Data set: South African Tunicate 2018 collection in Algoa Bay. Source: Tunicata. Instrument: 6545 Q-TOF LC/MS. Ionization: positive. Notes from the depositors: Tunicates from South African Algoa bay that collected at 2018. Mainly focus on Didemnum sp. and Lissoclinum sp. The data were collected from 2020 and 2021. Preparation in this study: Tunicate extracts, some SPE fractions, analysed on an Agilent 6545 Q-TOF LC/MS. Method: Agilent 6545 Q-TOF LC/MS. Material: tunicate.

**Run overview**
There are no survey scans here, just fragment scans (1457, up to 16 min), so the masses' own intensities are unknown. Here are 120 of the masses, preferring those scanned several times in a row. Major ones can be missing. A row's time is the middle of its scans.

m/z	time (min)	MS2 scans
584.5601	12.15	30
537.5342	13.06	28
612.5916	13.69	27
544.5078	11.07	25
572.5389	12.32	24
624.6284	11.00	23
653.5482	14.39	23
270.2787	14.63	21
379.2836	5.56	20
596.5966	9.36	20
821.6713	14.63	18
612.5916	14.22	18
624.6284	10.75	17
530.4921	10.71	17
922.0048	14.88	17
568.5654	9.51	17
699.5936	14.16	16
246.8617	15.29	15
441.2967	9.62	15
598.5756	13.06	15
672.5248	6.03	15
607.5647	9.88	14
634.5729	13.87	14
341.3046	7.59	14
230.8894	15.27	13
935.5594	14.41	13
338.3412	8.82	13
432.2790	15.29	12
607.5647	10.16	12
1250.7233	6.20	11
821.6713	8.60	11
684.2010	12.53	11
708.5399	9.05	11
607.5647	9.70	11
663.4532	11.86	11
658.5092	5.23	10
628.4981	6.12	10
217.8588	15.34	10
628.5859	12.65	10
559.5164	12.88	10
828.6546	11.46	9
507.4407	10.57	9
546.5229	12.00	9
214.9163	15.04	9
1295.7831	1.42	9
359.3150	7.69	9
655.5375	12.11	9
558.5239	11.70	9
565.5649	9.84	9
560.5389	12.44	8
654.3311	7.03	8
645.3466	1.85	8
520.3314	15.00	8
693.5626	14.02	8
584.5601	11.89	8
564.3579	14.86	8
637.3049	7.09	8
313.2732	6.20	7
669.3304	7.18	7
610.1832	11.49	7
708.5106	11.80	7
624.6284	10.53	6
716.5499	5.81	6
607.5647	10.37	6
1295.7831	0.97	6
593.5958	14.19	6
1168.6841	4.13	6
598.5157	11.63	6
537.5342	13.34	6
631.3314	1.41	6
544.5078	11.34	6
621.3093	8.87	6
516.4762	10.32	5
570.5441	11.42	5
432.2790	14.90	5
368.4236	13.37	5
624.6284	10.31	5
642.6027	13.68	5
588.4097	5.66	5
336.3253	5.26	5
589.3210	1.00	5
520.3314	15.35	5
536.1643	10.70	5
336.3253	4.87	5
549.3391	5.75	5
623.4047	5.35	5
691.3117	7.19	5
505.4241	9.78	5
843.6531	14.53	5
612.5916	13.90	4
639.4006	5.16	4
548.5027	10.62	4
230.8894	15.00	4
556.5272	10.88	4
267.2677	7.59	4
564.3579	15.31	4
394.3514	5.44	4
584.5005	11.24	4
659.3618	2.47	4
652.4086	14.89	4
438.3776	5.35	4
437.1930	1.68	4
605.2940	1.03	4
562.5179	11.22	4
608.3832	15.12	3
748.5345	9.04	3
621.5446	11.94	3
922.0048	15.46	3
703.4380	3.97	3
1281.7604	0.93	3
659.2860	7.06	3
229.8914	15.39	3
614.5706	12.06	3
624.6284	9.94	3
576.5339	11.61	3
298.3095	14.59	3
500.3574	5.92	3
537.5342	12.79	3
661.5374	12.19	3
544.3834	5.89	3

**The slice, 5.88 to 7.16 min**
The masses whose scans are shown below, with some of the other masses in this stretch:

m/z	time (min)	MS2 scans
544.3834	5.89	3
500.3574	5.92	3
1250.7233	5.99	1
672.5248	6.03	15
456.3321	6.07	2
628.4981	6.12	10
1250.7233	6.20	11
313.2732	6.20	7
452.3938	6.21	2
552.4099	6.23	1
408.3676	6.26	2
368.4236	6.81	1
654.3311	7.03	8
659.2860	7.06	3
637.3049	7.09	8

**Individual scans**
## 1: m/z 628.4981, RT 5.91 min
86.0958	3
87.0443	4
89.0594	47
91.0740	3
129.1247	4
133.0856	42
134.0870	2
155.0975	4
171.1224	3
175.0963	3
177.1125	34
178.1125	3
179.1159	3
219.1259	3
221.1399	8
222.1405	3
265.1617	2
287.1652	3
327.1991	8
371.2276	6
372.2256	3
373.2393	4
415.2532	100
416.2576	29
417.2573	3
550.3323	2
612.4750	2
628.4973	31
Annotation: Likely formula C32H66O10 ([M+NH4]+, ion C32H70NO10+). Confidence 0.76. Likely class: Organooxygen compounds.
Possible structures for C32H66O10 [M+NH4]+ (probability):
CCCCCCCCCCCCCCOCCOCCOCCOCCOCCOCCOCCOCCOCCO (0.29)
CCCCCCCCCCCCC(C)OCCOCCOCCOCCOCCOCCOCCOCCOCCO (in silico) (0.04)
none of these (0.67)
Peak assignments:
87.0443: C4H7O2+
89.0594: C4H9O2+
133.0856: C6H13O3+
177.1125: C8H17O4+
371.2276: C16H35O9+
415.2532: C18H39O10+
628.4973: C32H70NO10+ precursor

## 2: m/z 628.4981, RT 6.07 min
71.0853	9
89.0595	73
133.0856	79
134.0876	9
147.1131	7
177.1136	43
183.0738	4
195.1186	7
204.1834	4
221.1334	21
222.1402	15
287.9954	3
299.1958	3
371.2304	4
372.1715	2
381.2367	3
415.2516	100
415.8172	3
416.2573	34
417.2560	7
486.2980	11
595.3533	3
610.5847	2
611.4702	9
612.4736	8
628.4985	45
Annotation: Likely formula C32H66O10 ([M+NH4]+, ion C32H70NO10+). Confidence 0.75. Likely class: Organooxygen compounds.
Possible structures for C32H66O10 [M+NH4]+ (probability):
CCCCCCCCCCCCCCOCCOCCOCCOCCOCCOCCOCCOCCOCCO (0.28)
CCCCCCCCCCCCC(C)OCCOCCOCCOCCOCCOCCOCCOCCOCCO (in silico) (0.04)
none of these (0.68)
Peak assignments:
71.0853: C5H11+
89.0595: C4H9O2+
133.0856: C6H13O3+
221.1334: C17H17+
222.1402: C17H18+•
415.2516: C18H39O10+
611.4702: C32H67O10+ (NH3 lost)
628.4985: C32H70NO10+ precursor

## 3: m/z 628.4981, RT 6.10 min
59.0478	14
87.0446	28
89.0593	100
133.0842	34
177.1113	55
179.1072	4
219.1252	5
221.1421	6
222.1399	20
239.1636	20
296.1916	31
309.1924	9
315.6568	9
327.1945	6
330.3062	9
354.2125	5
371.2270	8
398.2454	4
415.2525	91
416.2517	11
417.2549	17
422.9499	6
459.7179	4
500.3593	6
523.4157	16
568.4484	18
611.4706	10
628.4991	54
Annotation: Likely formula C32H66O10 ([M+NH4]+, ion C32H70NO10+). Confidence 0.74. Likely class: Organooxygen compounds.
Possible structures for C32H66O10 [M+NH4]+ (probability):
CCCCCCCCCCCCCCOCCOCCOCCOCCOCCOCCOCCOCCOCCO (0.45)
CCCCCCCCCCCCOCCCCOCCOCCOCCOCCOCCOCCOCCOCCO (0.04)
none of these (0.51)
Peak assignments:
87.0446: C4H7O2+
89.0593: C4H9O2+
177.1113: C8H17O4+
179.1072: C11H15O2+
222.1399: C17H18+•
239.1636: C14H23O3+
371.2270: C16H35O9+
415.2525: C18H39O10+
611.4706: C32H67O10+ (NH3 lost)
628.4991: C32H70NO10+ precursor

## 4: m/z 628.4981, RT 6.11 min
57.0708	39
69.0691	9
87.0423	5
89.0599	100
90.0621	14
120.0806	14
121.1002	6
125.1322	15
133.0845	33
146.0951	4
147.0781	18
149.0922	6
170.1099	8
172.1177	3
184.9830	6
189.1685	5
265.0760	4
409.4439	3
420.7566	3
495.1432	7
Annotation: Likely formula C32H66O10 ([M+NH4]+, ion C32H70NO10+). Confidence 0.74.
Possible structures for C32H66O10 [M+NH4]+ (probability):
CCCCCCCCCCCCCCOCCOCCOCCOCCOCCOCCOCCOCCOCCO (0.38)
none of these (0.62)
Peak assignments:
57.0708: C4H9+
69.0691: C5H9+
89.0599: C4H9O2+
121.1002: C9H13+
125.1322: C9H17+

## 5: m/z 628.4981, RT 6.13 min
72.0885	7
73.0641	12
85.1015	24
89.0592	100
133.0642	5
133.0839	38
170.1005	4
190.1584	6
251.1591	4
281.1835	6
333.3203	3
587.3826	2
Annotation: Tentatively CCCCCCCCCCCCCCOCCOCCOCCOCCOCCOCCOCCOCCOCCO or a related isomer (C32H66O10, [M+NH4]+). Confidence 0.64. Likely class: Organooxygen compounds.
Peak assignments:
73.0641: C4H9O+
85.1015: C6H13+
89.0592: C4H9O2+
133.0642: C9H9O+
190.1584: C13H20N+

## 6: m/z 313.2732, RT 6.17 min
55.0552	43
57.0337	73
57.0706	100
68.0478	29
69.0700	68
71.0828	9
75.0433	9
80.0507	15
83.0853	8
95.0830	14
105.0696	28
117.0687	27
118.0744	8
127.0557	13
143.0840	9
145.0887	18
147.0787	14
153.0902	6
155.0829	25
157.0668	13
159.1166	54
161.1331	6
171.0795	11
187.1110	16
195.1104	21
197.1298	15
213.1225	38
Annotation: The ion is C19H37O3+. Confidence 0.99.
Peak assignments:
55.0552: C4H7+
57.0337: C3H5O+
57.0706: C4H9+
69.0700: C5H9+
75.0433: C3H7O2+
83.0853: C6H11+
105.0696: C8H9+
153.0902: C9H13O2+
159.1166: C12H15+
161.1331: C12H17+

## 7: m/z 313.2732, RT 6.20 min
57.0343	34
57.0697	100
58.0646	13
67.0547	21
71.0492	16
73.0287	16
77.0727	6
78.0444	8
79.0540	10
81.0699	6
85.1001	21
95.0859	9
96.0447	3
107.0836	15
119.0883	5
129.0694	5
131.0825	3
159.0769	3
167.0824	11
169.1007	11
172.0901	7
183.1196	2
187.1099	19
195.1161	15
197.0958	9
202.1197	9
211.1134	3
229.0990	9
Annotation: The ion is C19H37O3+. Confidence 0.99.
Peak assignments:
57.0343: C3H5O+
57.0697: C4H9+
67.0547: C5H7+
71.0492: C4H7O+
73.0287: C3H5O2+
79.0540: C6H7+
81.0699: C6H9+
95.0859: C7H11+

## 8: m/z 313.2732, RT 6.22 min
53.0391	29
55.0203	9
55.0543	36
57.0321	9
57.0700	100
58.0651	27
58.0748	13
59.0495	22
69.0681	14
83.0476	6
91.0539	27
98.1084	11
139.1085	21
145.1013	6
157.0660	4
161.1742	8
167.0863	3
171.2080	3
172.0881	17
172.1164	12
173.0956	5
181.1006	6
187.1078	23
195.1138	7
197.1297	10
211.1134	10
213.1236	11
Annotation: The ion is C19H37O3+. Confidence 0.92.
Peak assignments:
53.0391: C4H5+
55.0543: C4H7+
57.0700: C4H9+
59.0495: C3H7O+
91.0539: C7H7+
145.1013: C11H13+

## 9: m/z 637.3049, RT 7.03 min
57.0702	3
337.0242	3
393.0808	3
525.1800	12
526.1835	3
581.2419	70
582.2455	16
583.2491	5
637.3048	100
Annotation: Tentative composition C23H46N6NaO13+. A better scan would help confirm this.

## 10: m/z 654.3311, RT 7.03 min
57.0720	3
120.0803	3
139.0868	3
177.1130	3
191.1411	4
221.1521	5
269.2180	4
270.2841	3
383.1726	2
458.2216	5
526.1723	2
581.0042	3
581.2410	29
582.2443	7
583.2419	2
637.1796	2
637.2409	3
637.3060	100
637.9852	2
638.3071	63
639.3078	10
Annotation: Tentative composition C33H54NO8P2+. A better scan would help confirm this. Confidence 0.73.
Possible structures for C33H50O8P2 [M+NH4]+ (probability):
CC(C)(C)c1ccc(OP2(=O)OCC3(CO2)COP(=O)(Oc2ccc(C(C)(C)C)cc2C(C)(C)C)OC3)c(C(C)(C)C)c1 (0.26)
none of these (0.74)
Peak assignments:
458.2216: C22H38NO5P2+ (C11H16O3 lost)
581.2410: C29H43O8P2+ (C4H11N lost)
637.3060: C33H51O8P2+ (NH3 lost)

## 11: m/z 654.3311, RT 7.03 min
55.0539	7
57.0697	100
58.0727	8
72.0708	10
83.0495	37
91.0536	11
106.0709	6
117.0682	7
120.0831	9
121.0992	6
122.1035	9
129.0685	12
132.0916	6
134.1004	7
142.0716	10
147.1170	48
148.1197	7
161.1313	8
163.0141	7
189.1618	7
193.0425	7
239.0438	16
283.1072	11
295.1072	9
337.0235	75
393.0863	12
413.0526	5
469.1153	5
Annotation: Likely formula C33H50O8P2 ([M+NH4]+, ion C33H54NO8P2+). Confidence 0.72.
Possible structures for C33H50O8P2 [M+NH4]+ (probability):
CC(C)(C)c1ccc(OP2(=O)OCC3(CO2)COP(=O)(Oc2ccc(C(C)(C)C)cc2C(C)(C)C)OC3)c(C(C)(C)C)c1 (0.41)
none of these (0.59)
Peak assignments:
55.0539: C4H7+
57.0697: C4H9+
83.0495: C5H7O+
91.0536: C7H7+
147.1170: C11H15+
239.0438: C4H17O7P2+
295.1072: C8H25O7P2+
337.0235: C11H15O8P2+
393.0863: C15H23O8P2+
413.0526: C17H19O8P2+
469.1153: C21H27O8P2+ (C12H27N lost)

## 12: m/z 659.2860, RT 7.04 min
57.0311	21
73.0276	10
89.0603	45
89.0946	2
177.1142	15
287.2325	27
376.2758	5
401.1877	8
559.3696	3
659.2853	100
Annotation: Elutes with scan 11, and the two masses fit one molecule, C33H50O8P2, as [M+NH4]+ there and [M+Na]+ here. So this ion is probably C33H50NaO8P2+.
Peak assignments:
73.0276: C3H5O2+
376.2758: C27H36O+•
401.1877: C23H30O4P+
659.2853: C33H50NaO8P2+ precursor

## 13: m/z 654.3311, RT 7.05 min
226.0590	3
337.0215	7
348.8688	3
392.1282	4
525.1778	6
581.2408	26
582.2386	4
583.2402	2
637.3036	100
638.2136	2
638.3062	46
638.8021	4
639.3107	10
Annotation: Tentative composition C33H54NO8P2+. A better scan would help confirm this. Confidence 0.73.
Possible structures for C33H50O8P2 [M+NH4]+ (probability):
CC(C)(C)c1ccc(OP2(=O)OCC3(CO2)COP(=O)(Oc2ccc(C(C)(C)C)cc2C(C)(C)C)OC3)c(C(C)(C)C)c1 (0.26)
none of these (0.74)
Peak assignments:
525.1778: C25H35O8P2+ (C8H19N lost)
581.2408: C29H43O8P2+ (C4H11N lost)
582.2386: C28H42NO8P2+ (C5H12 lost)
637.3036: C33H51O8P2+ (NH3 lost)

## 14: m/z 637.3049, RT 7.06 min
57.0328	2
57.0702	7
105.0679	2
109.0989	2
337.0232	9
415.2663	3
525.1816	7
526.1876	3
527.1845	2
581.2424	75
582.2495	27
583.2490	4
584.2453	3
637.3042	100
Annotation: Comes out with scan 11, and the two masses fit one molecule, C33H50O8P2, as [M+NH4]+ there and [M+H]+ here. Going by this scan only: Tentative composition C23H46N6NaO13+. A better scan would help confirm this.

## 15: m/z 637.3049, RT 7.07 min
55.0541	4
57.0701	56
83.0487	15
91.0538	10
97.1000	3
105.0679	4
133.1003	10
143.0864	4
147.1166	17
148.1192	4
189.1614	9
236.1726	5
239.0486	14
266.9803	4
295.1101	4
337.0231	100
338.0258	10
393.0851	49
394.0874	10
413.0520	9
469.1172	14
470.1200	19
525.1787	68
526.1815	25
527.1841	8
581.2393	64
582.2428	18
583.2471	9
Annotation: Elutes with scan 11, and the two masses fit one molecule, C33H50O8P2, as [M+NH4]+ there and [M+H]+ here. So this ion is probably C33H51O8P2+.
Peak assignments:
55.0541: C4H7+
57.0701: C4H9+
83.0487: C5H7O+
91.0538: C7H7+
133.1003: C10H13+
143.0864: C11H11+
147.1166: C11H15+
337.0231: C11H15O8P2+
393.0851: C15H23O8P2+
469.1172: C21H27O8P2+ (C12H24 lost)
525.1787: C25H35O8P2+ (C8H16 lost)
581.2393: C29H43O8P2+ (C4H8 lost)

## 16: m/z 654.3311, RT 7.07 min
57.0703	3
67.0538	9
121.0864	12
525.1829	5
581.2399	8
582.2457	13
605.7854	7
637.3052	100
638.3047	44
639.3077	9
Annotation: Tentative composition C33H54NO8P2+. This spectrum alone may not be enough to confirm it. Confidence 0.65.
Possible structures for C33H50O8P2 [M+NH4]+ (probability):
CC(C)(C)c1ccc(OP2(=O)OCC3(CO2)COP(=O)(Oc2ccc(C(C)(C)C)cc2C(C)(C)C)OC3)c(C(C)(C)C)c1 (0.30)
none of these (0.70)
Peak assignments:
67.0538: C5H7+
121.0864: C5H13O3+
581.2399: C29H43O8P2+ (C4H11N lost)
637.3052: C33H51O8P2+ (NH3 lost)

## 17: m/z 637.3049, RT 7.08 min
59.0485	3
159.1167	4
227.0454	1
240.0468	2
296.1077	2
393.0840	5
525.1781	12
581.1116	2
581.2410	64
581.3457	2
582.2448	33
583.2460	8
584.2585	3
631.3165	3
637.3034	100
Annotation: Comes out with scan 11, and the two masses fit one molecule, C33H50O8P2, as [M+NH4]+ there and [M+H]+ here. Going by this scan only: Tentative composition C23H46N6NaO13+. A better scan would help confirm this. Confidence 0.82.
Peak assignments:
59.0485: C3H7O+
159.1167: C12H15+
525.1781: C15H30N6NaO13+ (C8H16 lost)
581.2410: C19H38N6NaO13+ (C4H8 lost)
637.3034: C23H46N6NaO13+ precursor

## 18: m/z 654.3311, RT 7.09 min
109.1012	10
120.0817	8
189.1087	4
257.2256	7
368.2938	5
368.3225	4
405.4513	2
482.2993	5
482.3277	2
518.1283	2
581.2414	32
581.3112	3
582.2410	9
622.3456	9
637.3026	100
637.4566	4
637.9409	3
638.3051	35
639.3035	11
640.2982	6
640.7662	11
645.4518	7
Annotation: [M+NH4]+ of C33H50O8P2; best candidate, uncertain: CC(C)(C)c1ccc(OP2(=O)OCC3(CO2)COP(=O)(Oc2ccc(C(C)(C)C)cc2C(C)(C)C)OC3)c(C(C)(C)C)c1. A better scan would help confirm this. Confidence 0.66.
Possible structures for C33H50O8P2 [M+NH4]+ (probability):
CC(C)(C)c1ccc(OP2(=O)OCC3(CO2)COP(=O)(Oc2ccc(C(C)(C)C)cc2C(C)(C)C)OC3)c(C(C)(C)C)c1 (0.66)
none of these (0.34)
Peak assignments:
109.1012: C8H13+
257.2256: C19H29+
581.2414: C29H43O8P2+ (C4H11N lost)
582.2410: C28H42NO8P2+ (C5H12 lost)
637.3026: C33H51O8P2+ (NH3 lost)

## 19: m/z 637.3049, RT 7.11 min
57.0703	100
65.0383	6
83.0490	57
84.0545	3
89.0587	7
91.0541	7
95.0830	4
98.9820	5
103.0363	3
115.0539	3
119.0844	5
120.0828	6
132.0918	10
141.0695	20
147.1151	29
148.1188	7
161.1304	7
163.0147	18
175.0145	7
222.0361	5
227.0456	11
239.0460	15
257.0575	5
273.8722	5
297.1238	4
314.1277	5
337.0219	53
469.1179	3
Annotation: Elutes with scan 18, and the two masses fit one molecule, C33H50O8P2, as [M+NH4]+ there and [M+H]+ here. Going by this scan only: Tentatively Neomycin, NCC1OC(OC2C(CO)OC(OC3C(O)C(N)CC(N)C3OC3OC(CN)C(O)C(O)C3N)C2O)C(N)C(O)C1O or a related isomer (C23H46N6O13, [M+Na]+). A better scan would help confirm this. Confidence 0.51.
Peak assignments:
57.0703: C4H9+
65.0383: C5H5+
83.0490: C5H7O+
91.0541: C7H7+
141.0695: C11H9+

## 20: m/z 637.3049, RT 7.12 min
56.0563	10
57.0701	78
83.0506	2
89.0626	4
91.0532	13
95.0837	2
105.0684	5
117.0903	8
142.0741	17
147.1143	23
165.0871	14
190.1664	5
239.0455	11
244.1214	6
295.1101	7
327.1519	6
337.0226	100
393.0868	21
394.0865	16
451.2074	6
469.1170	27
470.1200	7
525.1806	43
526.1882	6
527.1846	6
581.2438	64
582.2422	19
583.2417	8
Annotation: Comes out with scan 18, and the two masses fit one molecule, C33H50O8P2, as [M+NH4]+ there and [M+H]+ here. [M+H]+ of C33H50O8P2; best candidate, uncertain: CC(C)(C)c1ccc(OP2(=O)OCC3(CO2)COP(=O)(Oc2ccc(C(C)(C)C)cc2C(C)(C)C)OC3)c(C(C)(C)C)c1. Confidence 0.61.
Possible structures for C33H50O8P2 [M+H]+ (probability):
CC(C)(C)c1ccc(OP2(=O)OCC3(CO2)COP(=O)(Oc2ccc(C(C)(C)C)cc2C(C)(C)C)OC3)c(C(C)(C)C)c1 (0.61)
none of these (0.39)
Peak assignments:
57.0701: C4H9+
91.0532: C7H7+
117.0903: C6H13O2+
337.0226: C11H15O8P2+
393.0868: C15H23O8P2+
469.1170: C21H27O8P2+ (C12H24 lost)
525.1806: C25H35O8P2+ (C8H16 lost)
581.2438: C29H43O8P2+ (C4H8 lost)

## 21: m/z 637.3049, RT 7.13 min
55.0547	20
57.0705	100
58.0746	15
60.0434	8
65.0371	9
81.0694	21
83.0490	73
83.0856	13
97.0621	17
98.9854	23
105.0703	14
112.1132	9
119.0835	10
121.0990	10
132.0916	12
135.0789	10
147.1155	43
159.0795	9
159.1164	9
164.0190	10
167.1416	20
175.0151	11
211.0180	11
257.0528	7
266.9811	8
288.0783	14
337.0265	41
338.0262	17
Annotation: Appears at about the same time as scan 18, and the two masses fit one molecule, C33H50O8P2, as [M+NH4]+ there and [M+H]+ here. Going by this scan only: Tentatively Neomycin, NCC1OC(OC2C(CO)OC(OC3C(O)C(N)CC(N)C3OC3OC(CN)C(O)C(O)C3N)C2O)C(N)C(O)C1O or a related isomer (C23H46N6O13, [M+Na]+). Confidence 0.56. Likely class: Organooxygen compounds.
Peak assignments:
55.0547: C4H7+
57.0705: C4H9+
81.0694: C6H9+
83.0490: C5H7O+
83.0856: C6H11+
97.0621: C4H10NaO+
105.0703: C8H9+
159.0795: C11H11O+
159.1164: C12H15+
164.0190: C4H6NO6+

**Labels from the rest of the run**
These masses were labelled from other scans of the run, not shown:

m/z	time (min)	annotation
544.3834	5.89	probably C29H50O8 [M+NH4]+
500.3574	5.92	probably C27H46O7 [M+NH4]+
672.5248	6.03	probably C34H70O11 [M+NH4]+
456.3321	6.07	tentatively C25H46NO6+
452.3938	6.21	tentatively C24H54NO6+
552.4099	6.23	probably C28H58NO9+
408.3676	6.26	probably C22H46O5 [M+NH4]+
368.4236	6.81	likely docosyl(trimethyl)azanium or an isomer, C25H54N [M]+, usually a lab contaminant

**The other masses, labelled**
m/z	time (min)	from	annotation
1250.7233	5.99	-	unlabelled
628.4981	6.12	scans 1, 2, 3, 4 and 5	tentatively CCCCCCCCCCCCCCOCCOCCOCCOCCOCCOCCOCCOCCOCCO or an isomer, C32H66O10 [M+NH4]+, usually a lab contaminant
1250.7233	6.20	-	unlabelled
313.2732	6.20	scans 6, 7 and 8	C19H37O3+
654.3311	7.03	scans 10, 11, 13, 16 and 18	tentatively CC(C)(C)c1ccc(OP2(=O)OCC3(CO2)COP(=O)(Oc2ccc(C(C)(C)C)cc2C(C)(C)C)OC3)c(C(C)(C)C)c1, C33H50O8P2 [M+NH4]+, usually a lab contaminant
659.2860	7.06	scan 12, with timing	probably C33H50O8P2 [M+Na]+, though it may just be [M+2Na-H]+ of the molecule that gives 637.3049 (tentatively Neomycin or an isomer)
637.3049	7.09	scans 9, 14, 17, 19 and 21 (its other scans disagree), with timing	tentatively Neomycin or an isomer, C23H46N6O13 [M+Na]+, though it may just be [M+H]+ of the molecule that gives 654.3311 (C33H50O8P2), usually a lab contaminant